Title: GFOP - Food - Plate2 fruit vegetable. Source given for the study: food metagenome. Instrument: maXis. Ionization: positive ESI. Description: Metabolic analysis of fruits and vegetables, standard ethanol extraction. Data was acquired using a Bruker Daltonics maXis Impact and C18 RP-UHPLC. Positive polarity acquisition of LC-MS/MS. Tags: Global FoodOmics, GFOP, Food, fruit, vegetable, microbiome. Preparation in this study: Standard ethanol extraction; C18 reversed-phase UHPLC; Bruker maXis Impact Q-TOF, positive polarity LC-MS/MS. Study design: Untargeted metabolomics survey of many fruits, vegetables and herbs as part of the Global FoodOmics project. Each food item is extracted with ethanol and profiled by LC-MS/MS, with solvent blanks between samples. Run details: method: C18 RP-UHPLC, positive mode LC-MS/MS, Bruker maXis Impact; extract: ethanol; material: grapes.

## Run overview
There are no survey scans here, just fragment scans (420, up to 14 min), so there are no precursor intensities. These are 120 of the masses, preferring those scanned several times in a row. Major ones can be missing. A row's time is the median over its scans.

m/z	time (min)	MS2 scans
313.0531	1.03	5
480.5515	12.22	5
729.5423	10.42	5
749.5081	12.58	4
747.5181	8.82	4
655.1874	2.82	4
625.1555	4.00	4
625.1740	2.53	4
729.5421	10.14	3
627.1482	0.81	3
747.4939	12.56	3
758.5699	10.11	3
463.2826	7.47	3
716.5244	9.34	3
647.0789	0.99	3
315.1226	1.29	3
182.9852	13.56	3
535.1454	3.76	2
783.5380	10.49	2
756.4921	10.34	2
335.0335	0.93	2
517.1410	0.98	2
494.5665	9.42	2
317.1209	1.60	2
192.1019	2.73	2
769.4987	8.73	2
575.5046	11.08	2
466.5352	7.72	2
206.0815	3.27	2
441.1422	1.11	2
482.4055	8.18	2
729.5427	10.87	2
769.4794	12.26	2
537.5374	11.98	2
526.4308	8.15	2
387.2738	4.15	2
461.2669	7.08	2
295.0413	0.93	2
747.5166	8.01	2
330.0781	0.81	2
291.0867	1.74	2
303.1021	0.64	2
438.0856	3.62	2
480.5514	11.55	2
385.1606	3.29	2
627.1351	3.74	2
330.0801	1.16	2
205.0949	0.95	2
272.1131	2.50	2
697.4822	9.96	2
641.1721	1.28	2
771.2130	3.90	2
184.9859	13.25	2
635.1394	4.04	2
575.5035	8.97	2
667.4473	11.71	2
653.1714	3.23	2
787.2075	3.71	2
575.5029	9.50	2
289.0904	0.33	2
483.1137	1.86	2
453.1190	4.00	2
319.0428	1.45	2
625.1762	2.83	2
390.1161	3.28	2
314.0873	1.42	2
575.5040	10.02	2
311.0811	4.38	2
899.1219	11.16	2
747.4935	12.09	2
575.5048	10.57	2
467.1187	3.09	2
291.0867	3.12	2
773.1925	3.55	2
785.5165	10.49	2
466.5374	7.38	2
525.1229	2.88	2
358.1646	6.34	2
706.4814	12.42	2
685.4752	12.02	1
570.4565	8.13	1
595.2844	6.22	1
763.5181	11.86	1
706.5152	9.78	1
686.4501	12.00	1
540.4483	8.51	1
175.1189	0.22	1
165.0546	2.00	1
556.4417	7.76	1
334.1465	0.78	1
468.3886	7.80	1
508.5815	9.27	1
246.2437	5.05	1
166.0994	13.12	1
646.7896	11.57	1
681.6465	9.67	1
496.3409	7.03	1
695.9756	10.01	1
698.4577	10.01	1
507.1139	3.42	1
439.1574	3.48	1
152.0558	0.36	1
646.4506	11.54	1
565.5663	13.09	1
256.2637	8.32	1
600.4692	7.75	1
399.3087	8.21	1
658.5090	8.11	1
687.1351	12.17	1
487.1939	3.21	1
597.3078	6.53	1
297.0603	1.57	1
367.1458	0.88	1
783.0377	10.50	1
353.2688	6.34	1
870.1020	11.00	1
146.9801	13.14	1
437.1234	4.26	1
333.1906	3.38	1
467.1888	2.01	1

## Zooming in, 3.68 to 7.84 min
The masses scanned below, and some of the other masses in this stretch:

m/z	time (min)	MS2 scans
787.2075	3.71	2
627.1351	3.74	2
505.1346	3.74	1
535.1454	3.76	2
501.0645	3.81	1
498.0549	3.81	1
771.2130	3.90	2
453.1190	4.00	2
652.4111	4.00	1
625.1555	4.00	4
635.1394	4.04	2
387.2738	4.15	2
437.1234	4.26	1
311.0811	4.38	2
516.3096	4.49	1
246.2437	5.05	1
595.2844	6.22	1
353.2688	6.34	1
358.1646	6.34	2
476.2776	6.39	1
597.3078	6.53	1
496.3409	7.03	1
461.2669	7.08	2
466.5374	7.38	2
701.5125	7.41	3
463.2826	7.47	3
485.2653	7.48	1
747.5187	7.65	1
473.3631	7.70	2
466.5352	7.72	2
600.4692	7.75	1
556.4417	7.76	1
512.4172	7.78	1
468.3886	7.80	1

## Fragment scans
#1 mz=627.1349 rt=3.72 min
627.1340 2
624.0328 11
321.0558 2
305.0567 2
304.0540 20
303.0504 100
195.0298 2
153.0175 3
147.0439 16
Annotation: The ion is C30H27O15+. Confidence 0.98. Likely class: Flavonoids.
Peaks:
  147.0439 C9H7O2+
  303.0504 C15H11O7+
  627.1340 precursor

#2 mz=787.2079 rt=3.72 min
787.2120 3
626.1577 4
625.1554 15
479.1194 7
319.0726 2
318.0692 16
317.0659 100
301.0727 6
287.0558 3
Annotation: Tentatively Petunidin 3-(6''-p-coumarylglucoside)-5-glucoside, COc1cc(-c2[o+]c3cc(O)cc(OC4OC(CO)C(O)C(O)C4O)c3cc2OC2OC(COC(=O)C=Cc3ccc(O)cc3)C(O)C(O)C2O)cc(O)c1O or a related isomer (C37H39O19, [M]+). Confidence 0.52. Likely class: Flavonoids.
Candidates for C37H39O19 [M]+, with the chance of each:
  Petunidin 3-(6''-p-coumarylglucoside)-5-glucoside, COc1cc(-c2[o+]c3cc(O)cc(OC4OC(CO)C(O)C(O)C4O)c3cc2OC2OC(COC(=O)C=Cc3ccc(O)cc3)C(O)C(O)C2O)cc(O)c1O (0.29)
  COc1cc(-c2[o+]c3cc(O)cc(OC4OC(CO)C(O)C(O)C4O)c3cc2OC2OC(CO)C(OC(=O)C=Cc3ccc(O)cc3)C(O)C2O)cc(O)c1O (0.07)
  not listed (0.64)
Peaks:
  301.0727 C16H13O6+
  317.0659 C16H13O7+
  479.1194 C22H23O12+
  625.1554 C31H29O14+
  787.2120 precursor

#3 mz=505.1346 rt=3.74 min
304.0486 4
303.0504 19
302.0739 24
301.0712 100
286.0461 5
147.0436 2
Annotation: Ion C24H25O12+, likely [M+H]+ of C24H24O12; structure open. Confidence 0.71. Likely class: Flavonoids.
Peaks:
  301.0712 C16H13O6+
  303.0504 C15H11O7+

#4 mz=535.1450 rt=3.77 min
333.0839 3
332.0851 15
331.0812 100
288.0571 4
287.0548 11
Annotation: The ion is C25H27O13+. Confidence 0.99. Likely class: Flavonoids.
Peaks:
  287.0548 C15H11O6+
  331.0812 C17H15O7+

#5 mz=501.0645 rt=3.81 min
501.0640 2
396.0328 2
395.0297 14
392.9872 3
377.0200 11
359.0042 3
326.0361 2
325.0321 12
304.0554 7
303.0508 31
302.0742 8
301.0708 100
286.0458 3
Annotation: Ion C21H18NaO13+, likely [M+Na]+ of C21H18O13; structure open. Confidence 0.97. Likely class: Flavonoids.
Candidates for C21H18O13 [M+Na]+, with the chance of each:
  Quercetin-3-O-glucuronide, O=C(O)C1OC(Oc2c(-c3ccc(O)c(O)c3)oc3cc(O)cc(O)c3c2=O)C(O)C(O)C1O (0.16)
  not listed (0.84)
Peaks:
  301.0708 C16H13O6+
  303.0508 C15H11O7+
  325.0321 C15H10NaO7+
  501.0640 precursor

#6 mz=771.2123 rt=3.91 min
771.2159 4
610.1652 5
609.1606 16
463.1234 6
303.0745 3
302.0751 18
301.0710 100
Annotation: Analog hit: a known compound | COc1cc(-c2[o+]c3cccc(OC4OC(CO)C(O)C(O)C4O)c3cc2OC2OC(COC3OC(C)C(OC(=O)C=Cc4ccc(O)cc4)C(O)C3O)C(O)C(O)C2O)cc(O)c1O | [M]+ | delta -146.0579 | -C6H10O4. That gives C37H39O18+. Probably a deoxyhexose removed; the site is not known.
Peaks:
  301.0710 C16H13O6+
  463.1234 C22H23O11+
  609.1606 C31H29O13+
  771.2159 precursor

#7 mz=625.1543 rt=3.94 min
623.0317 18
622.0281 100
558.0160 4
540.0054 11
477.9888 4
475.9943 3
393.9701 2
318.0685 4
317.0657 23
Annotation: The ion is C31H29O14+. A better scan would help confirm this. Some main peaks are unassigned, so the spectrum may be mixed.

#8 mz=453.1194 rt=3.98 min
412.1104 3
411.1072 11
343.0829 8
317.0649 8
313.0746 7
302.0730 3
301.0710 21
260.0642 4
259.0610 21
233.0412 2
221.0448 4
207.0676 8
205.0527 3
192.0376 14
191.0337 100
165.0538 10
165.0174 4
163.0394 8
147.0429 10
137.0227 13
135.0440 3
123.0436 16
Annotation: [M+H]+ of C24H20O9; best candidate, uncertain: Cinchonain-Ib, O=C1CC(c2ccc(O)c(O)c2)c2c(cc(O)c3c2OC(c2ccc(O)c(O)c2)C(O)C3)O1. Confidence 0.66. Likely class: Flavonoids.
Candidates for C24H20O9 [M+H]+, with the chance of each:
  Cinchonain-Ib, O=C1CC(c2ccc(O)c(O)c2)c2c(cc(O)c3c2OC(c2ccc(O)c(O)c2)C(O)C3)O1 (0.66)
  cinchonain Id, O=C1CC(c2ccc(O)c(O)c2)c2c(O)cc3c(c2O1)CC(O)C(c1ccc(O)c(O)c1)O3 (0.05)
  O=C1CC(c2ccc(O)c(O)c2)c2c(cc3c(c2O)CC(O)C(c2ccc(O)c(O)c2)O3)O1 (0.04)
  not listed (0.25)
Peaks:
  123.0436 C7H7O2+
  137.0227 C7H5O3+
  147.0429 C9H7O2+
  163.0394 C9H7O3+
  165.0538 C9H9O3+
  191.0337 C10H7O4+
  259.0610 C14H11O5+
  301.0710 C16H13O6+
  317.0649 C16H13O7+
  343.0829 C18H15O7+
  411.1072 C22H19O8+ loss of C2H2O

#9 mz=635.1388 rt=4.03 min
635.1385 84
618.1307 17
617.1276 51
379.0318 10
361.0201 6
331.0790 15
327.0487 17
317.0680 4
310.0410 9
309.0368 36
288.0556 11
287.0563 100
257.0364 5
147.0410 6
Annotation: Candidate ion formulas, none certain: C30H28NaO14+, score 0.42. Precursor loses H2O to 617.1276.

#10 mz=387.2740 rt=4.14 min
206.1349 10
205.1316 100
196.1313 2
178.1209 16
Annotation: The ion is C20H36N4NaO2+. Confidence 0.98.
Peaks:
  178.1209 C9H17NNaO+
  205.1316 C10H18N2NaO+

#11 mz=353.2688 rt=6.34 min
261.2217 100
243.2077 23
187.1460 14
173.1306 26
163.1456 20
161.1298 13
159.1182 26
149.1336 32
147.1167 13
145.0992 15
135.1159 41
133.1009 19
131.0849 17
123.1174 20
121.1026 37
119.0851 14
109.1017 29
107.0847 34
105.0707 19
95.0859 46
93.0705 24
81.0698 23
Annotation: The ion is C21H37O4+. Confidence 1.00. Likely class: Fatty Acyls.
Peaks:
  81.0698 C6H9+
  93.0705 C7H9+
  95.0859 C7H11+
  105.0707 C8H9+
  107.0847 C8H11+
  109.1017 C8H13+
  119.0851 C9H11+
  123.1174 C9H15+
  131.0849 C10H11+
  133.1009 C10H13+
  135.1159 C10H15+
  147.1167 C11H15+
  149.1336 C11H17+
  261.2217 C18H29O+ loss of C3H8O3

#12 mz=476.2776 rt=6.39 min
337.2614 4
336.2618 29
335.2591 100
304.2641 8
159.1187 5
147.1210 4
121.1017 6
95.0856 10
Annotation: Fragments are those of a lysophosphatidylethanolamine. Mass fits LPE 18:3, C23H42NO7P, as [M+H]+.
Peaks:
  95.0856 C7H11+
  121.1017 C9H13+
  304.2641 C20H34NO+
  335.2591 C21H35O3+

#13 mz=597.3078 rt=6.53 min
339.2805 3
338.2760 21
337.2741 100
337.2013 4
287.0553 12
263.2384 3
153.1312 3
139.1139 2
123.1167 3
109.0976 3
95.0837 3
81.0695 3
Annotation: Tentatively the lipid LPI 18:2 (C27H49O12P, [M+H]+). Confidence 0.64.
Peaks:
  287.0553 C15H11O6+
  337.2741 C21H37O3+

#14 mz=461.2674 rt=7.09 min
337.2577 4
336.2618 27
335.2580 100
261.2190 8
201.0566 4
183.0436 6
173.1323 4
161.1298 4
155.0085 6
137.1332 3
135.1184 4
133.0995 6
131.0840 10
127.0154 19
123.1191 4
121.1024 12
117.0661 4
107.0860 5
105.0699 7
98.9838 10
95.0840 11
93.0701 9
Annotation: Ion C23H42O7P+, likely [M+H]+ of C23H41O7P; structure open. Confidence 0.99. Likely class: Glycerophospholipids.
Candidates for C23H41O7P [M+H]+, with the chance of each:
  CCC=CCC=CCC=CCCCCCCCC(=O)OCC(O)COP(=O)(O)OCC (0.44)
  CCC=CCC=CCC=CCCCCCCCC(=O)OC(CO)COP(=O)(O)OCC (in silico) (0.04)
  not listed (0.52)
Peaks:
  93.0701 C7H9+
  98.9838 H4O4P+
  105.0699 C8H9+
  107.0860 C8H11+
  127.0154 C2H8O4P+
  183.0436 C12H7O2+
  335.2580 C21H35O3+

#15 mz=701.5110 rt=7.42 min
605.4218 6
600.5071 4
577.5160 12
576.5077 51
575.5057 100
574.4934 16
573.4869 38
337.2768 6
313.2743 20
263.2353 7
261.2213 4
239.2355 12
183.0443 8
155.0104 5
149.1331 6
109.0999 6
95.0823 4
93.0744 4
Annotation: Tentatively 1-palmitoyl-2-linoleoyl-glycero-3-phosphoethanol, CCCCCC=CCC=CCCCCCCCC(=O)OC(COC(=O)CCCCCCCCCCCCCCC)COP(=O)(O)OCC or a related isomer (C39H73O8P, [M+H]+). Confidence 0.55. Likely class: Glycerophospholipids.
Peaks:
  149.1331 C11H17+
  155.0104 C3H8O5P+
  183.0443 C12H7O2+
  239.2355 C16H31O+
  263.2353 C18H31O+
  313.2743 C19H37O3+
  573.4869 C37H65O4+
  574.4934 C37H66O4+•
  575.5057 C37H67O4+
  576.5077 C37H68O4+•
  577.5160 C37H69O4+
  605.4218 C32H62O8P+ loss of C7H12

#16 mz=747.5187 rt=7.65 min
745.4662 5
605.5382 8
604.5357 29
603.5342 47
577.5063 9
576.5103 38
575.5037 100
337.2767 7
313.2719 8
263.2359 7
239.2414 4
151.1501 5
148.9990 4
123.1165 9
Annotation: Ion C40H76O10P+, likely [M+H]+ of C40H75O10P; structure open. Confidence 0.96. Likely class: Glycerophospholipids.
Peaks:
  123.1165 C9H15+
  263.2359 C18H31O+
  313.2719 C19H37O3+
  575.5037 C37H67O4+
  576.5103 C37H68O4+•
  603.5342 C39H71O4+

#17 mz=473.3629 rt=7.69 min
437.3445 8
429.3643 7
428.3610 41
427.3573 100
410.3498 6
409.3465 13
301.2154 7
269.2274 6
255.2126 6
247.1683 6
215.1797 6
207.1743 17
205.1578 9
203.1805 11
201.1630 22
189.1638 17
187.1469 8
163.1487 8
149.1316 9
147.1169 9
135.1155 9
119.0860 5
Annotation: Ion C30H49O4+, likely [M+H]+ of C30H48O4; structure open. Confidence 0.95. Likely class: Prenol lipids.
Candidates for C30H48O4 [M+H]+, with the chance of each:
  Hederagenin, CC1(C)CCC2(C(=O)O)CCC3(C)C(=CCC4C5(C)CCC(O)C(C)(CO)C5CCC43C)C2C1 (0.16)
  Maslinic acid, CC1(C)CCC2(C(=O)O)CCC3(C)C(=CCC4C5(C)CC(O)C(O)C(C)(C)C5CCC43C)C2C1 (0.10)
  24-hydroxyursolic acid, CC1CCC2(C(=O)O)CCC3(C)C(=CCC4C5(C)CCC(O)C(C)(CO)C5CCC43C)C2C1C (0.04)
  CC1(C(=O)O)C=C2C3CCC4C5(CO)CCC(O)C(C)(C)C5CCC4(C)C3(C)CCC2(C)CC1 (0.04)
  Corosolic acid, CC1CCC2(C(=O)O)CCC3(C)C(=CCC4C5(C)CC(O)C(O)C(C)(C)C5CCC43C)C2C1C (0.03)
  not listed (0.63)
Peaks:
  119.0860 C9H11+
  135.1155 C10H15+
  147.1169 C11H15+
  149.1316 C11H17+
  163.1487 C12H19+
  187.1469 C14H19+
  189.1638 C14H21+
  201.1630 C15H21+
  203.1805 C15H23+
  205.1578 C14H21O+
  207.1743 C14H23O+
  215.1797 C16H23+
  247.1683 C16H23O2+
  269.2274 C20H29+
  301.2154 C20H29O2+
  409.3465 C29H45O+ loss of CH2O2 + H2O
  427.3573 C29H47O2+ loss of CH2O2

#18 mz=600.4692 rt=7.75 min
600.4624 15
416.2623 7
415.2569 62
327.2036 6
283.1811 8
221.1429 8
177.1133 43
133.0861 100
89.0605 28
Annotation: Likely Polidocanol, CCCCCCCCCCCCOCCOCCOCCOCCOCCOCCOCCOCCOCCO or a close isomer (C30H62O10, [M+NH4]+). Confidence 0.73. Likely class: Organooxygen compounds.
Peaks:
  89.0605 C4H9O2+
  133.0861 C6H13O3+
  177.1133 C8H17O4+
  600.4624 precursor

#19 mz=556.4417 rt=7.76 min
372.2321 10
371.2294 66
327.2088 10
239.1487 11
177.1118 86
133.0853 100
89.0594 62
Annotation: Likely Octaethylene glycol monododecyl ether, CCCCCCCCCCCCOCCOCCOCCOCCOCCOCCOCCOCCO or a close isomer (C28H58O9, [M+NH4]+). Confidence 0.75. Likely class: Organooxygen compounds.
Peaks:
  89.0594 C4H9O2+
  133.0853 C6H13O3+
  177.1118 C8H17O4+
  239.1487 C10H23O6+
  371.2294 C16H35O9+

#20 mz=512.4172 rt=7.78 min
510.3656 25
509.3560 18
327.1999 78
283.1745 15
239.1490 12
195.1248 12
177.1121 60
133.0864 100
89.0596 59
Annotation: Ion C26H58NO8+, likely [M+NH4]+ of C26H54O8; structure open. Confidence 0.91. Likely class: Organooxygen compounds.
Candidates for C26H54O8 [M+NH4]+, with the chance of each:
  Dodecylheptaglycol, CCCCCCCCCCCCOCCOCCOCCOCCOCCOCCOCCO (0.38)
  CCCCCCCCCCC(C)OCCOCCOCCOCCOCCOCCOCCO (in silico) (0.04)
  CCCCCCCC(CCCC)OCCOCCOCCOCCOCCOCCOCCO (0.04)
  not listed (0.54)
Peaks:
  89.0596 C4H9O2+
  133.0864 C6H13O3+
  177.1121 C8H17O4+
  195.1248 C11H17NO2+•
  239.1490 C10H23O6+
  283.1745 C12H27O7+
  327.1999 C14H31O8+

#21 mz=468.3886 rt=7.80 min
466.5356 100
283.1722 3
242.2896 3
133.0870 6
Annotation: Best ion formula, uncertain: C24H54NO7+.

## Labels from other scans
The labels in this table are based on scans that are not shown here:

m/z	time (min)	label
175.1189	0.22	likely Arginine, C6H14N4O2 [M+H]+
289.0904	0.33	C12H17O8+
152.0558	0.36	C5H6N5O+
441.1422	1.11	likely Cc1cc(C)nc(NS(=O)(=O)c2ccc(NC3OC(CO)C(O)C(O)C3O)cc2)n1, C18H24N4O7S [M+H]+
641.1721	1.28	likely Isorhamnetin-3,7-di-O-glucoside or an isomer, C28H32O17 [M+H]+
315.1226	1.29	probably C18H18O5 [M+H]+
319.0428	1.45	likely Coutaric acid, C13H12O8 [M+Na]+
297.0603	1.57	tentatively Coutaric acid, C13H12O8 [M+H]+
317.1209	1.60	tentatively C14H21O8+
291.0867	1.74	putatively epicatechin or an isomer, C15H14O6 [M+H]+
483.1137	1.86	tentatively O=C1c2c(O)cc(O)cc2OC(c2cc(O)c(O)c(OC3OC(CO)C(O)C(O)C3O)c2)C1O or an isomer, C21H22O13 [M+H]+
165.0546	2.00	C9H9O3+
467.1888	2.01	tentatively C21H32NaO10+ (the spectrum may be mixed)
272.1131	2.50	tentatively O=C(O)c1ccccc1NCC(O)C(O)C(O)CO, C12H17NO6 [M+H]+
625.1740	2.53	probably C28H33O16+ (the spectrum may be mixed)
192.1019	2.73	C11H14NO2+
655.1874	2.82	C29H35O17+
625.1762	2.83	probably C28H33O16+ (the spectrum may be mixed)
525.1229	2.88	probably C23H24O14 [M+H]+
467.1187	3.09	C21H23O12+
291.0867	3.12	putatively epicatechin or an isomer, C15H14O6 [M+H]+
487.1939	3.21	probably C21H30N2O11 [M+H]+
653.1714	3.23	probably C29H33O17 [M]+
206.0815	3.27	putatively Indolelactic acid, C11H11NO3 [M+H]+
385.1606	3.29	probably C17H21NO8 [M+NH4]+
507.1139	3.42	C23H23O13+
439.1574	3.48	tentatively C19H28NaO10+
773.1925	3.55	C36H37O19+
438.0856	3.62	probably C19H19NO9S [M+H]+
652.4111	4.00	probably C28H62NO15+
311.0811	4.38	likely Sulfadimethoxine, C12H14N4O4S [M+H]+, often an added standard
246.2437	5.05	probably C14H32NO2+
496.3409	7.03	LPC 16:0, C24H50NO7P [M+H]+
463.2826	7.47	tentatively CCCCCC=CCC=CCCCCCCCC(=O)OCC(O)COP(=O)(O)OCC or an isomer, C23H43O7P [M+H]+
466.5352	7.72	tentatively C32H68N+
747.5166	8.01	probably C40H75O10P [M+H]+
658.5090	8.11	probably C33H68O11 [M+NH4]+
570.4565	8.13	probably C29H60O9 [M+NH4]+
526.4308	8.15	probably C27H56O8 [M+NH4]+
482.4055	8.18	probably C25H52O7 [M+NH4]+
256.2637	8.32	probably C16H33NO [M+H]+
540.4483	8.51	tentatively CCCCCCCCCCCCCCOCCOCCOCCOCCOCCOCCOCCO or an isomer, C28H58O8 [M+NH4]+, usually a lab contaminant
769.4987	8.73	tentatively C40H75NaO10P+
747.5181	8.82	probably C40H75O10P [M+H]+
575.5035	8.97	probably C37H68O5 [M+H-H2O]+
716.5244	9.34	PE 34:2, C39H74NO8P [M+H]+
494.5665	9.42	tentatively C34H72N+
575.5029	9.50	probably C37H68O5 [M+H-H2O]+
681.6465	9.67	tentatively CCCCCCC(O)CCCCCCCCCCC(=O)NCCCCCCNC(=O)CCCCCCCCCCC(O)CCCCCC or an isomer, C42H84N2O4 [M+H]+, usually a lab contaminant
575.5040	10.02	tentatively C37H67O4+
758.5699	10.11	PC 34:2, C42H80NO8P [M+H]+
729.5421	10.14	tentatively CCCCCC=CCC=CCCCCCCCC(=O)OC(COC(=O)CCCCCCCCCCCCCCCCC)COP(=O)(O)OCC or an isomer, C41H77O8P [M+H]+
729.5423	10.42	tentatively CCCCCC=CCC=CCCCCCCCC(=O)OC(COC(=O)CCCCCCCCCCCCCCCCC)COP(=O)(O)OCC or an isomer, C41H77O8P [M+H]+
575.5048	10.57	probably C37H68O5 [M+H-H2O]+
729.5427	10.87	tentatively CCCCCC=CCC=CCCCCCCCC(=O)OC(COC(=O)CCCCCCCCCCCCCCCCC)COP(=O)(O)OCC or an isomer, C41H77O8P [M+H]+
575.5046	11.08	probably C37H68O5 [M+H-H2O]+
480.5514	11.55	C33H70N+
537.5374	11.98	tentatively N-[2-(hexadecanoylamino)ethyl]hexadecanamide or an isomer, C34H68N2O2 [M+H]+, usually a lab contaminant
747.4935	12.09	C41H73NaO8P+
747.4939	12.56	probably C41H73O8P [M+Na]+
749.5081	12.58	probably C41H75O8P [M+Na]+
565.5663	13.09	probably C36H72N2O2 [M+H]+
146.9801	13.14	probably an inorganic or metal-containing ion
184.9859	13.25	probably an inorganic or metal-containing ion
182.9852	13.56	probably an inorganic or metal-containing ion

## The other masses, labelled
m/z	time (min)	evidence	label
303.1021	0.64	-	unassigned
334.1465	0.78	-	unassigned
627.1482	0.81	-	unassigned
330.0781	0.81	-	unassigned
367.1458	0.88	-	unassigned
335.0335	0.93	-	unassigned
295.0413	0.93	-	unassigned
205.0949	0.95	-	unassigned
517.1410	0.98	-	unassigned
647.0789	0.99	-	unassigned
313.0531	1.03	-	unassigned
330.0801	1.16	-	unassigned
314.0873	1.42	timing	probably [M+NH4]+ of the molecule that gives 319.0428 (likely Coutaric acid)
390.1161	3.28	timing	probably [M+Na]+ of the molecule that gives 385.1606 (C17H21NO8)
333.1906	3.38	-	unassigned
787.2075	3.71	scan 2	tentatively Petunidin 3-(6''-p-coumarylglucoside)-5-glucoside or an isomer, C37H39O19 [M]+
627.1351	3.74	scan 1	C30H27O15+
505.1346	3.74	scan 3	probably C24H24O12 [M+H]+
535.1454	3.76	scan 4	C25H27O13+
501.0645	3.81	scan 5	probably C21H18O13 [M+Na]+
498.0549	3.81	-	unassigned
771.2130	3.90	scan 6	C37H39O18+
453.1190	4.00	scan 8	tentatively Cinchonain-Ib, C24H20O9 [M+H]+
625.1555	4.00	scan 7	probably C31H29O14+ (the spectrum may be mixed)
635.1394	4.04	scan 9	unassigned
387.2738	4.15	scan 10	C20H36N4NaO2+
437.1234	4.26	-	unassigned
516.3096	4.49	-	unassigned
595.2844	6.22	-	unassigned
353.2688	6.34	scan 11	C21H37O4+
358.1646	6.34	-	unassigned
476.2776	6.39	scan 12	LPE 18:3, C23H42NO7P [M+H]+
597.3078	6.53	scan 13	tentatively LPI 18:2, C27H49O12P [M+H]+
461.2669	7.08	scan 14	probably C23H41O7P [M+H]+
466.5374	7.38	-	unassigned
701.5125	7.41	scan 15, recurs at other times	tentatively 1-palmitoyl-2-linoleoyl-glycero-3-phosphoethanol or an isomer, C39H73O8P [M+H]+ (perhaps background, or a peak's tail)
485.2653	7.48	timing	probably [M+Na]+ of the molecule that gives 463.2826 (tentatively CCCCCC=CCC=CCCCCCCCC(=O)OCC(O)COP(=O)(O)OCC or an isomer)
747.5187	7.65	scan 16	probably C40H75O10P [M+H]+
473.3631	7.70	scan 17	probably C30H48O4 [M+H]+
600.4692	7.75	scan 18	likely Polidocanol or an isomer, C30H62O10 [M+NH4]+, usually a lab contaminant
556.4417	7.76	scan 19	likely Octaethylene glycol monododecyl ether or an isomer, C28H58O9 [M+NH4]+, usually a lab contaminant
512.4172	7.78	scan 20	probably C26H54O8 [M+NH4]+
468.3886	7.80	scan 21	tentatively C24H54NO7+
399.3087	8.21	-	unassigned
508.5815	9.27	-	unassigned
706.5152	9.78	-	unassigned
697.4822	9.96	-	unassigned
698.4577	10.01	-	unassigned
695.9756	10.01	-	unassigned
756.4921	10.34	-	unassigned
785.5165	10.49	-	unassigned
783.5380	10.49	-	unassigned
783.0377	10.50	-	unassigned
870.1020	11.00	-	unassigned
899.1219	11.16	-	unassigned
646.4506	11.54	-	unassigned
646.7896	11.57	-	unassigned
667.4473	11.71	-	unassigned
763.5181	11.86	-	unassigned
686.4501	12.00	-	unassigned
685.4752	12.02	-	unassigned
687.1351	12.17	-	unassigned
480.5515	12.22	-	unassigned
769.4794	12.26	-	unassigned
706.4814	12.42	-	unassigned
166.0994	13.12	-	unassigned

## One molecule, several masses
- At 1.45 min, 2 masses probably come from one molecule, likely Coutaric acid (C13H12O8): 319.0428 [M+Na]+ and 314.0873 [M+NH4]+.
- At 3.29 min, 2 masses probably come from one molecule, C17H21NO8: 385.1606 [M+NH4]+ and 390.1161 [M+Na]+.
- At 7.47 min, 2 masses probably come from one molecule, tentatively CCCCCC=CCC=CCCCCCCCC(=O)OCC(O)COP(=O)(O)OCC or an isomer (C23H43O7P): 463.2826 [M+H]+ and 485.2653 [M+Na]+.